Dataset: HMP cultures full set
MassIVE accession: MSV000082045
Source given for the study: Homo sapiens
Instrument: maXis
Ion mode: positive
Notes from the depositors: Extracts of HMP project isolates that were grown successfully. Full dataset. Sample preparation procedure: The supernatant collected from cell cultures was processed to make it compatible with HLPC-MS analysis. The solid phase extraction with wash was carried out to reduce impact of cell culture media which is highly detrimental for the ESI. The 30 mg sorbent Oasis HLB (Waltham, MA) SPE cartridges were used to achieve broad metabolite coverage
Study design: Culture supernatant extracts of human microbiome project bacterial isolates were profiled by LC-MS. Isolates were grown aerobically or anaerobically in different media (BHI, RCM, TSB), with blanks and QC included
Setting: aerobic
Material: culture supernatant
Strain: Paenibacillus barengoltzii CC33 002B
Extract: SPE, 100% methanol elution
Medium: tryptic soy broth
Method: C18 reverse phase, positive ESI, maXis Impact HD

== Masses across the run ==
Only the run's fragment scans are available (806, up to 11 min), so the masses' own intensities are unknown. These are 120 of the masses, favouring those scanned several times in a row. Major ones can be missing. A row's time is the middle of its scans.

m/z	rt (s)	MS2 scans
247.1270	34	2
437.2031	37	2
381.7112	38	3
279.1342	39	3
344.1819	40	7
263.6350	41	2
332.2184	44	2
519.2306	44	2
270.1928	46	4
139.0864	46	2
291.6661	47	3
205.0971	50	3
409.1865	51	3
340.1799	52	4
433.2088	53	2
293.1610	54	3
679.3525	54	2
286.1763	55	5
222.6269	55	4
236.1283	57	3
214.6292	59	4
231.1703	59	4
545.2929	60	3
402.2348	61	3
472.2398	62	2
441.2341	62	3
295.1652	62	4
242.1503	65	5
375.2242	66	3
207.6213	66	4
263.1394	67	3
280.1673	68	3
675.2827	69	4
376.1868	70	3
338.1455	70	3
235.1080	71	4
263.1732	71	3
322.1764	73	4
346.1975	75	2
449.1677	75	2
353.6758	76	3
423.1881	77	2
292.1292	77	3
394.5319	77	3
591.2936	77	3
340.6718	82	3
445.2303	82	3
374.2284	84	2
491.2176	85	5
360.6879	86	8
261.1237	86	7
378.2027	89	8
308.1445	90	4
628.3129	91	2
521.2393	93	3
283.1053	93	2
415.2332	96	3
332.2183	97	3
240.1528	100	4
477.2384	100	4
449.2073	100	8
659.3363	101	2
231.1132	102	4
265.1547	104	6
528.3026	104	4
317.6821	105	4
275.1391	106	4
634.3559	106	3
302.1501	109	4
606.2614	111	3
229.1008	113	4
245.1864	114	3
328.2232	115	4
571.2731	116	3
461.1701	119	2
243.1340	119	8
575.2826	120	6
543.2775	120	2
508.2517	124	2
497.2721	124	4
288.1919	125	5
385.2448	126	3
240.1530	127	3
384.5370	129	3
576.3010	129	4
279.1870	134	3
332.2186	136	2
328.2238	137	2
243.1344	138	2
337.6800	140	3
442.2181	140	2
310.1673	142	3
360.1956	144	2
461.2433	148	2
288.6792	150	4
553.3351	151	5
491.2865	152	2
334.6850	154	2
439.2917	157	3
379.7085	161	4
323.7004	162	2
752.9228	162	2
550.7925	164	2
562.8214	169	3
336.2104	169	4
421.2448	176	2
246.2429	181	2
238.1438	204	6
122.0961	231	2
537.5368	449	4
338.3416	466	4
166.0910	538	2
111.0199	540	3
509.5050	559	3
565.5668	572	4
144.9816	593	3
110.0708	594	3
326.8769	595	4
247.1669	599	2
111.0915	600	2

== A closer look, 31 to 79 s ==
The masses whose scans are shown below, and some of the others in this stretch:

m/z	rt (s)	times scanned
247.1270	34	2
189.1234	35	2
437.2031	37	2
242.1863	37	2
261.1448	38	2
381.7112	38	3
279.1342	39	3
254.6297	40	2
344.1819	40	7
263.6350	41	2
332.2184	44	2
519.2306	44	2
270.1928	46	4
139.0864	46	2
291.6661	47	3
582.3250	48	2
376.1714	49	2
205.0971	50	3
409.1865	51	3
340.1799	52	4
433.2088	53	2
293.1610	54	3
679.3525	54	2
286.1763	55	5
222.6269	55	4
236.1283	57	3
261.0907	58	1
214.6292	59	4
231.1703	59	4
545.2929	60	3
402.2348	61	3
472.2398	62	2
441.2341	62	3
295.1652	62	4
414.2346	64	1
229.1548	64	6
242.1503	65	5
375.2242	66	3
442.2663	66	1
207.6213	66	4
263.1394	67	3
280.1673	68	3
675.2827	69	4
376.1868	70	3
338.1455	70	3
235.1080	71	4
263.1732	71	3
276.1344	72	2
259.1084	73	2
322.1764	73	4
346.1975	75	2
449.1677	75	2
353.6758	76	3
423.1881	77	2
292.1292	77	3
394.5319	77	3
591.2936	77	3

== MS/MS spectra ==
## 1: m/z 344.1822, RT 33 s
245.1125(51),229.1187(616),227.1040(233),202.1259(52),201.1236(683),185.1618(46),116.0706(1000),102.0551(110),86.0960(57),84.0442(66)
Tentatively Val-Glu-Pro, CC(C)C(N)C(=O)NC(CCC(=O)O)C(=O)N1CCCC1C(=O)O or a related isomer (C15H25N3O6, [M+H]+).
Fragment ions:
84.0442: C4H6NO+
86.0960: C5H12N+
102.0551: C4H8NO2+
116.0706: C5H10NO2+
201.1236: C9H17N2O3+
227.1040: C13H13N3O+•
229.1187: C10H17N2O4+
245.1125: C10H17N2O5+ loss of C5H9NO

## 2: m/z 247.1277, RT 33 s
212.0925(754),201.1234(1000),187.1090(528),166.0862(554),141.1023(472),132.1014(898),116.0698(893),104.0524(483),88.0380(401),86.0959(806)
Likely formula C10H18N2O5 ([M+H]+, ion C10H19N2O5+). This scan alone may not settle the call.
Fragment ions:
86.0959: C5H12N+
88.0380: C3H6NO2+
116.0698: C5H10NO2+
132.1014: C6H14NO2+
141.1023: C7H13N2O+
166.0862: C9H12NO2+
201.1234: C9H17N2O3+ loss of CH2O2
212.0925: C10H14NO4+ loss of H2O + NH3
Structure candidates for C10H18N2O5 [M+H]+, most likely first:
6% beta-Aspartylleucine, CC(C)CC(NC(=O)CC(N)C(=O)O)C(=O)O
5% beta-Asp-Ile, CCC(C)C(NC(=O)CC(N)C(=O)O)C(=O)O
89% none of these

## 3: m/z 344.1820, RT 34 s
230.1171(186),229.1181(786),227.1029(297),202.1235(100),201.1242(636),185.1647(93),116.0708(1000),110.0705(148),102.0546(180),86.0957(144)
Tentatively Val-Glu-Pro, CC(C)C(N)C(=O)NC(CCC(=O)O)C(=O)N1CCCC1C(=O)O or a related isomer (C15H25N3O6, [M+H]+). Likely class: Carboxylic acids and derivatives.
Fragment ions:
86.0957: C5H12N+
102.0546: C4H8NO2+
110.0705: C5H8N3+
116.0708: C5H10NO2+
185.1647: C10H21N2O+
201.1242: C9H17N2O3+
202.1235: C13H16NO+
227.1029: C10H15N2O4+
229.1181: C10H17N2O4+
230.1171: C14H16NO2+

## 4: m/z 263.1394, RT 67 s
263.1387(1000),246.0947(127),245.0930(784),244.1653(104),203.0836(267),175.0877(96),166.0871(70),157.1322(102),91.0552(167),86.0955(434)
Best ion formula, uncertain: C14H19N2O3+. This scan alone may not settle the call.

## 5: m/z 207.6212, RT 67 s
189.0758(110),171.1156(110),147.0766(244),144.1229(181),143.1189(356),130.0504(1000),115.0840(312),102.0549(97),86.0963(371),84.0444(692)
Unassigned.

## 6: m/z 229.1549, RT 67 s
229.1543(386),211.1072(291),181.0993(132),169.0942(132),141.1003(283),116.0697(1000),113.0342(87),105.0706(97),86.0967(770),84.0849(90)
Likely formula C11H20N2O3 ([M+H]+, ion C11H21N2O3+). This scan alone may not settle the call.
Fragment ions:
86.0967: C5H12N+
105.0706: C8H9+
113.0342: C4H5N2O2+
116.0697: C5H10NO2+
229.1543: precursor

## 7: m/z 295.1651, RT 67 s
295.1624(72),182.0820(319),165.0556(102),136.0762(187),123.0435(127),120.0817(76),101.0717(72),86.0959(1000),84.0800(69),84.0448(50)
Tentatively H-Leu-Tyr-OH, CC(C)CC(N)C(=O)NC(Cc1ccc(O)cc1)C(=O)O or a related isomer (C15H22N2O4, [M+H]+).
Fragment ions:
84.0448: C4H6NO+
84.0800: C5H10N+
86.0959: C5H12N+
101.0717: C4H9N2O+
120.0817: C8H10N+
123.0435: C7H7O2+
136.0762: C8H10NO+
182.0820: C9H12NO3+
295.1624: precursor

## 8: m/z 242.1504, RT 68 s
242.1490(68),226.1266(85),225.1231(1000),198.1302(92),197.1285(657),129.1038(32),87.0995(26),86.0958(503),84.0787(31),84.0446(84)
Tentatively CC(C)CC1NC(=O)C(CCC(N)=O)NC1=O or a related isomer (C11H19N3O3, [M+H]+).
Fragment ions:
84.0446: C4H6NO+
86.0958: C5H12N+
197.1285: C10H17N2O2+ loss of CH3NO
225.1231: C11H17N2O3+ loss of NH3
242.1490: precursor

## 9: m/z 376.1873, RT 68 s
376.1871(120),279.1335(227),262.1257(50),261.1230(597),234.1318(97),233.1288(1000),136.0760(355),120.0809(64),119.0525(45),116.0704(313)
[M+H]+ of C19H25N3O5; probably Pro-Tyr-Pro, O=C(NC(Cc1ccc(O)cc1)C(=O)N1CCCC1C(=O)O)C1CCCN1 or a near isomer.
Fragment ions:
116.0704: C5H10NO2+
120.0809: C8H10N+
136.0760: C8H10NO+
233.1288: C13H17N2O2+
261.1230: C14H17N2O3+
279.1335: C14H19N2O4+ loss of C5H7NO
376.1871: precursor

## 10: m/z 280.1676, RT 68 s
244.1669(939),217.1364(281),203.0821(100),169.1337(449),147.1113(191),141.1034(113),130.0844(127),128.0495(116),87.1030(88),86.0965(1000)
Best ion formula, uncertain: C14H22N3O3+. This scan alone may not settle the call.
Fragment ions:
86.0965: C5H12N+
128.0495: C9H6N+
147.1113: C6H15N2O2+
169.1337: C9H17N2O+
203.0821: C11H11N2O2+

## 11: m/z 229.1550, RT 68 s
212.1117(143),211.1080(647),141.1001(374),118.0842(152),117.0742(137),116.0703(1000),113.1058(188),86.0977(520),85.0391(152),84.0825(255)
Likely formula C11H20N2O3 ([M+H]+, ion C11H21N2O3+).

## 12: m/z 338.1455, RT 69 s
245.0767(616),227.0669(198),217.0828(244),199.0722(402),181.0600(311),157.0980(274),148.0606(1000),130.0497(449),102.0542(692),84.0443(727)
By mass alone: 130.0497 C5H8NO3+, 102.0542 C4H8NO2+, 84.0443 C4H6NO+.

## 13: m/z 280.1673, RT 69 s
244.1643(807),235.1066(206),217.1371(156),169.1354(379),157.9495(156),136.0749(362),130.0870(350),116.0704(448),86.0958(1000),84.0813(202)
Best ion formula, uncertain: C14H22N3O3+. This scan alone may not settle the call.
Fragment ions:
84.0813: C5H10N+
86.0958: C5H12N+
116.0704: C5H10NO2+
130.0870: C6H12NO2+
136.0749: C8H10NO+
235.1066: C12H15N2O3+ loss of C2H7N

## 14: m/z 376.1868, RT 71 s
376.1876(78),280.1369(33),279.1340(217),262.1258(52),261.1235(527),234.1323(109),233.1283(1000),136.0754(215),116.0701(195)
[M+H]+ of C19H25N3O5; probably Pro-Tyr-Pro, O=C(NC(Cc1ccc(O)cc1)C(=O)N1CCCC1C(=O)O)C1CCCN1 or a near isomer.
Fragment ions:
116.0701: C5H10NO2+
136.0754: C8H10NO+
233.1283: C13H17N2O2+
261.1235: C14H17N2O3+
279.1340: C14H19N2O4+ loss of C5H7NO
376.1876: precursor

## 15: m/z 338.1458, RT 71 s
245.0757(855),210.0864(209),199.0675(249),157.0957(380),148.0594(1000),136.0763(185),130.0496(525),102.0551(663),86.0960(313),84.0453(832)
By mass alone: 136.0763 C8H10NO+, 130.0496 C5H8NO3+, 102.0551 C4H8NO2+, 86.0960 C5H12N+, 84.0453 C4H6NO+.

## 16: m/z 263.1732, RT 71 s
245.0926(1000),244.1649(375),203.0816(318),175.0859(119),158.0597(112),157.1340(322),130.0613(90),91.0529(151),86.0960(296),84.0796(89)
By mass alone: 157.1340 C8H17N2O+, 86.0960 C5H12N+, 84.0796 C5H10N+.

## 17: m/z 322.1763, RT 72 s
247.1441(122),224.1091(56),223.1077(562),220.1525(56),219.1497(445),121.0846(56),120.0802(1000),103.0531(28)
[M+H]+ of C16H23N3O4; probably Val-Phe-Gly, CC(C)C(N)C(=O)NC(Cc1ccccc1)C(=O)NCC(=O)O or a near isomer.
Fragment ions:
120.0802: C8H10N+
219.1497: C13H19N2O+
223.1077: C11H15N2O3+ loss of C5H9NO
247.1441: C14H19N2O2+ loss of C2H5NO2

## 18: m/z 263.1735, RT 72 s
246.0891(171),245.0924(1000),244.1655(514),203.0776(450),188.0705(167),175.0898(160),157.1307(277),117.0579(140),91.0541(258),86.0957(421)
By mass alone: 91.0541 C7H7+, 86.0957 C5H12N+.

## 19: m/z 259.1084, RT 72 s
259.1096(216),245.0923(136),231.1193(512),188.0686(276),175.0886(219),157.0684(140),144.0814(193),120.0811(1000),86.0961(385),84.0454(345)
Composition C14H15N2O3+; not identified further. This scan alone may not settle the call.

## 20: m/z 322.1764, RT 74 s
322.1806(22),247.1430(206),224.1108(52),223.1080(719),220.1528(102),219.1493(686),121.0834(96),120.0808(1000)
[M+H]+ of C16H23N3O4; probably Val-Phe-Gly, CC(C)C(N)C(=O)NC(Cc1ccccc1)C(=O)NCC(=O)O or a near isomer.
Fragment ions:
120.0808: C8H10N+
219.1493: C13H19N2O+
223.1080: C11H15N2O3+ loss of C5H9NO
247.1430: C14H19N2O2+ loss of C2H5NO2

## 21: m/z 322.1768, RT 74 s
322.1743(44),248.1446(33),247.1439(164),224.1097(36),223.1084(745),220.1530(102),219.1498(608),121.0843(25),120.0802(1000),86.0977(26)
[M+H]+ of C16H23N3O4; probably Val-Phe-Gly, CC(C)C(N)C(=O)NC(Cc1ccccc1)C(=O)NCC(=O)O or a near isomer.
Fragment ions:
120.0802: C8H10N+
219.1498: C13H19N2O+
223.1084: C11H15N2O3+ loss of C5H9NO
247.1439: C14H19N2O2+ loss of C2H5NO2
322.1743: precursor

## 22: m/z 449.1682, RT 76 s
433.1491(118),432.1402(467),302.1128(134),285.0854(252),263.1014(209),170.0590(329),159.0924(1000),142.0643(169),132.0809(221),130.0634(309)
Formula candidates: C23H26N2NaO6+ 0.20. Mass differences fit NH3 to 432.1402. By mass alone: 142.0643 C10H8N+, 132.0809 C9H10N+.

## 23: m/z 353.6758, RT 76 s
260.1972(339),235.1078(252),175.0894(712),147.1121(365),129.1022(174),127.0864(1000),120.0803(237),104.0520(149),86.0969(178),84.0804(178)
By mass alone: 147.1121 C6H15N2O2+, 120.0803 C8H10N+, 86.0969 C5H12N+, 84.0804 C5H10N+.

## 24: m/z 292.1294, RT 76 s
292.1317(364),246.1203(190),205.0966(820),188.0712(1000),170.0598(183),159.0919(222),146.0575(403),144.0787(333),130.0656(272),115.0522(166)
[M+H]+ of C14H17N3O4; probably NC(CO)C(=O)NC(Cc1c[nH]c2ccccc12)C(=O)O or a near isomer.
Fragment ions:
130.0656: C9H8N+
159.0919: C10H11N2+
170.0598: C11H8NO+
188.0712: C11H10NO2+
205.0966: C11H13N2O2+ loss of C3H5NO2
292.1317: precursor

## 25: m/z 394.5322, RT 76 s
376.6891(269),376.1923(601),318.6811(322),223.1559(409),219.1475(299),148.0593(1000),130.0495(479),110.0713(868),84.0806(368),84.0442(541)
By mass alone: 130.0495 C5H8NO3+, 84.0806 C5H10N+, 84.0442 C4H6NO+.

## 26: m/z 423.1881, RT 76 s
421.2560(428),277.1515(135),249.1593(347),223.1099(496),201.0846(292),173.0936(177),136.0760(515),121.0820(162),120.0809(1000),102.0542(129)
By mass alone: 136.0760 C8H10NO+, 120.0809 C8H10N+, 102.0542 C4H8NO2+.

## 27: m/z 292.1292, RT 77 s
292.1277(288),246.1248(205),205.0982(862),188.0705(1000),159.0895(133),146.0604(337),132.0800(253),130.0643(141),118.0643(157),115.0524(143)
[M+H]+ of C14H17N3O4; probably NC(CO)C(=O)NC(Cc1c[nH]c2ccccc12)C(=O)O or a near isomer.
Fragment ions:
118.0643: C8H8N+
130.0643: C9H8N+
132.0800: C9H10N+
146.0604: C9H8NO+
188.0705: C11H10NO2+
205.0982: C11H13N2O2+ loss of C3H5NO2
246.1248: C13H16N3O2+ loss of CH2O2
292.1277: precursor

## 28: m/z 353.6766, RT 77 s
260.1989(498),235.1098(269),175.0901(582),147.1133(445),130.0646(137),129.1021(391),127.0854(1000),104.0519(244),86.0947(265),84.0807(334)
By mass alone: 130.0646 C9H8N+, 84.0807 C5H10N+.

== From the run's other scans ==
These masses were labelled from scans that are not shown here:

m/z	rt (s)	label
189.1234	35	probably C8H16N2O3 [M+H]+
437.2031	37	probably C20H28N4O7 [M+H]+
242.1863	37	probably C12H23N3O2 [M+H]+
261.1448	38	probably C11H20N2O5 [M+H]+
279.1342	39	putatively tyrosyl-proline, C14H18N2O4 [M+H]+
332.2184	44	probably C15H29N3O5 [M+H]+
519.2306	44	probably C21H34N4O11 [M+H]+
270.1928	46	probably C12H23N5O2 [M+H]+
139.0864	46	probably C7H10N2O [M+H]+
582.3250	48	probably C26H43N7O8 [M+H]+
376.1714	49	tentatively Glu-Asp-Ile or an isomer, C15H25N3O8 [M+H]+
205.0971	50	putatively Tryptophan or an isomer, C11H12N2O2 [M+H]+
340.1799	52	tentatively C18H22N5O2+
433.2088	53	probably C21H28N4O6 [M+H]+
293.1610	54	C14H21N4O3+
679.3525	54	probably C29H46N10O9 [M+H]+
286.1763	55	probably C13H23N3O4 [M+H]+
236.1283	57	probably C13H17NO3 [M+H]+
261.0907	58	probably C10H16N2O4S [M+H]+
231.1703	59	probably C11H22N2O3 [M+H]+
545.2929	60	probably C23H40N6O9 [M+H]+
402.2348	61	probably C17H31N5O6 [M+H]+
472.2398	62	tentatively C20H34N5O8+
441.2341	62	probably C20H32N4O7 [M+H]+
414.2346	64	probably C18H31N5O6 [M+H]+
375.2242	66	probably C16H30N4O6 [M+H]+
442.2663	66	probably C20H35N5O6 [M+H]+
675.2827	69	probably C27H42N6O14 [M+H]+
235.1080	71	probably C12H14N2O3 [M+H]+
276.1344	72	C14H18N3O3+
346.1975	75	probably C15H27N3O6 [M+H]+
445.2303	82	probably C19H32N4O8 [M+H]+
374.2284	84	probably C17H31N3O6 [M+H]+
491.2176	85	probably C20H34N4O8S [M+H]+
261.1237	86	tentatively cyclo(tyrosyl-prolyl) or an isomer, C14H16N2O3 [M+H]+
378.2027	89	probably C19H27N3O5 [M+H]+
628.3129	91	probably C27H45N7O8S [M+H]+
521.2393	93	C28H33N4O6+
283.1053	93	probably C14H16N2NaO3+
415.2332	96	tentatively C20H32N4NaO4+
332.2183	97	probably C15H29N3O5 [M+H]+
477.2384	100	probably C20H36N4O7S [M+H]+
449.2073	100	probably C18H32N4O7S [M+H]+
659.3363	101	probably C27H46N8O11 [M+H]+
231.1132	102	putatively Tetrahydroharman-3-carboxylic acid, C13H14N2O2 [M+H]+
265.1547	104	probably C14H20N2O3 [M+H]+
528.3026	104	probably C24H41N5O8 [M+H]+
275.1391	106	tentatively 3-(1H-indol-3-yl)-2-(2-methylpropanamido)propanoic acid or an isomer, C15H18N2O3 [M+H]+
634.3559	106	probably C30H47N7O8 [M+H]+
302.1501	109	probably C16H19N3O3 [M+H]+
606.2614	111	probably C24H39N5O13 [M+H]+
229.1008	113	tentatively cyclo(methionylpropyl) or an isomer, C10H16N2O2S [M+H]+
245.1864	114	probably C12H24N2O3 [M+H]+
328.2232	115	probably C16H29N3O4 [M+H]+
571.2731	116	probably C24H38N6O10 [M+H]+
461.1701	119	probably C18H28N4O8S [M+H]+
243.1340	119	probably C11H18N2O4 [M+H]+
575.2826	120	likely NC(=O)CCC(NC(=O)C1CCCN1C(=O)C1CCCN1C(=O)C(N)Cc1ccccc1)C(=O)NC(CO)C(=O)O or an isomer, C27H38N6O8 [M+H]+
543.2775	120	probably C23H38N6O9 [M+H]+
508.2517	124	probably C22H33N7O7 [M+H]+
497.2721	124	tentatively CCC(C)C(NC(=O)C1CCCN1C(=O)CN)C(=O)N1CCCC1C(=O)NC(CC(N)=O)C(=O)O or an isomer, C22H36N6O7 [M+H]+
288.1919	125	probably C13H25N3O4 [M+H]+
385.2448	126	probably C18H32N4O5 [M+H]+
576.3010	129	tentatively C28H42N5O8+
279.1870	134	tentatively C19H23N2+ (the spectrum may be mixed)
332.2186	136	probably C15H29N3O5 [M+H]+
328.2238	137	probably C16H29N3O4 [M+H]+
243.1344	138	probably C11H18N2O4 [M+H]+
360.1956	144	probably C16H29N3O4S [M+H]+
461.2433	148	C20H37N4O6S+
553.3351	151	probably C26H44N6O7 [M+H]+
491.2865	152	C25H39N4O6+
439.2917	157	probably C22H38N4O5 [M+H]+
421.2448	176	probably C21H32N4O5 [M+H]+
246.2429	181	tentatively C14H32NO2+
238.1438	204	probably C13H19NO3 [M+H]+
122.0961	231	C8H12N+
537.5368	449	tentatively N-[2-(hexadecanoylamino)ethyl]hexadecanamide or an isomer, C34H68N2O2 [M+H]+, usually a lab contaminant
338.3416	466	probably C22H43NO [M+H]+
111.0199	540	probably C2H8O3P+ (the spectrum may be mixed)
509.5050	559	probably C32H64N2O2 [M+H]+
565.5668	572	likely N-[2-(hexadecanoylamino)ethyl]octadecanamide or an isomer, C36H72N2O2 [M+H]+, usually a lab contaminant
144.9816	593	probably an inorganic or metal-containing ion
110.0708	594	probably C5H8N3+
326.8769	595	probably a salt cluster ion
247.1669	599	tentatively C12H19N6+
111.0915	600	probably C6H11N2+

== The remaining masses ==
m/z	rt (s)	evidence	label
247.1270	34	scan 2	probably C10H18N2O5 [M+H]+
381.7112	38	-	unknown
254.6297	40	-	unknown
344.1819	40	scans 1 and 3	tentatively Val-Glu-Pro or an isomer, C15H25N3O6 [M+H]+
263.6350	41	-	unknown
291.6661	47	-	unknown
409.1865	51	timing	probably [2M+H]+ of the molecule that gives 205.0971 (putatively Tryptophan or an isomer)
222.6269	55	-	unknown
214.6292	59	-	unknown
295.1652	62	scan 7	tentatively H-Leu-Tyr-OH or an isomer, C15H22N2O4 [M+H]+
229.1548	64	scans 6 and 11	probably C11H20N2O3 [M+H]+
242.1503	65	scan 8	tentatively CC(C)CC1NC(=O)C(CCC(N)=O)NC1=O or an isomer, C11H19N3O3 [M+H]+
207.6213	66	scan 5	unknown
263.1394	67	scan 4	tentatively C14H19N2O3+
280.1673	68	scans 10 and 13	tentatively C14H22N3O3+
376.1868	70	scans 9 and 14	likely Pro-Tyr-Pro or an isomer, C19H25N3O5 [M+H]+
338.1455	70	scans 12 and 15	unknown
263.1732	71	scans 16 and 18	unknown
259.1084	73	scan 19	probably C14H15N2O3+
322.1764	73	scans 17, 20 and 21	likely Val-Phe-Gly or an isomer, C16H23N3O4 [M+H]+
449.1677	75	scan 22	unknown
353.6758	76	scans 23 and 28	unknown
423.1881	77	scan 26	unknown
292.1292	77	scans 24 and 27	likely NC(CO)C(=O)NC(Cc1c[nH]c2ccccc12)C(=O)O or an isomer, C14H17N3O4 [M+H]+
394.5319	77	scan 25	unknown
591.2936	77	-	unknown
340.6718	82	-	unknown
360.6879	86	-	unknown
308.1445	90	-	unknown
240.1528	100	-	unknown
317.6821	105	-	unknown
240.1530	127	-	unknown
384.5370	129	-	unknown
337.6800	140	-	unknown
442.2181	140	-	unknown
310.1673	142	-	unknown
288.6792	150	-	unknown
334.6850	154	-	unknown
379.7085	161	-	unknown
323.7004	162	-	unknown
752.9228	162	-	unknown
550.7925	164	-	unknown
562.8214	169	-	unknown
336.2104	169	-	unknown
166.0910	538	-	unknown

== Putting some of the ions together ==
- At 50 s, 2 masses probably come from one molecule, putatively Tryptophan or an isomer (C11H12N2O2): 205.0971 [M+H]+ and 409.1865 [2M+H]+.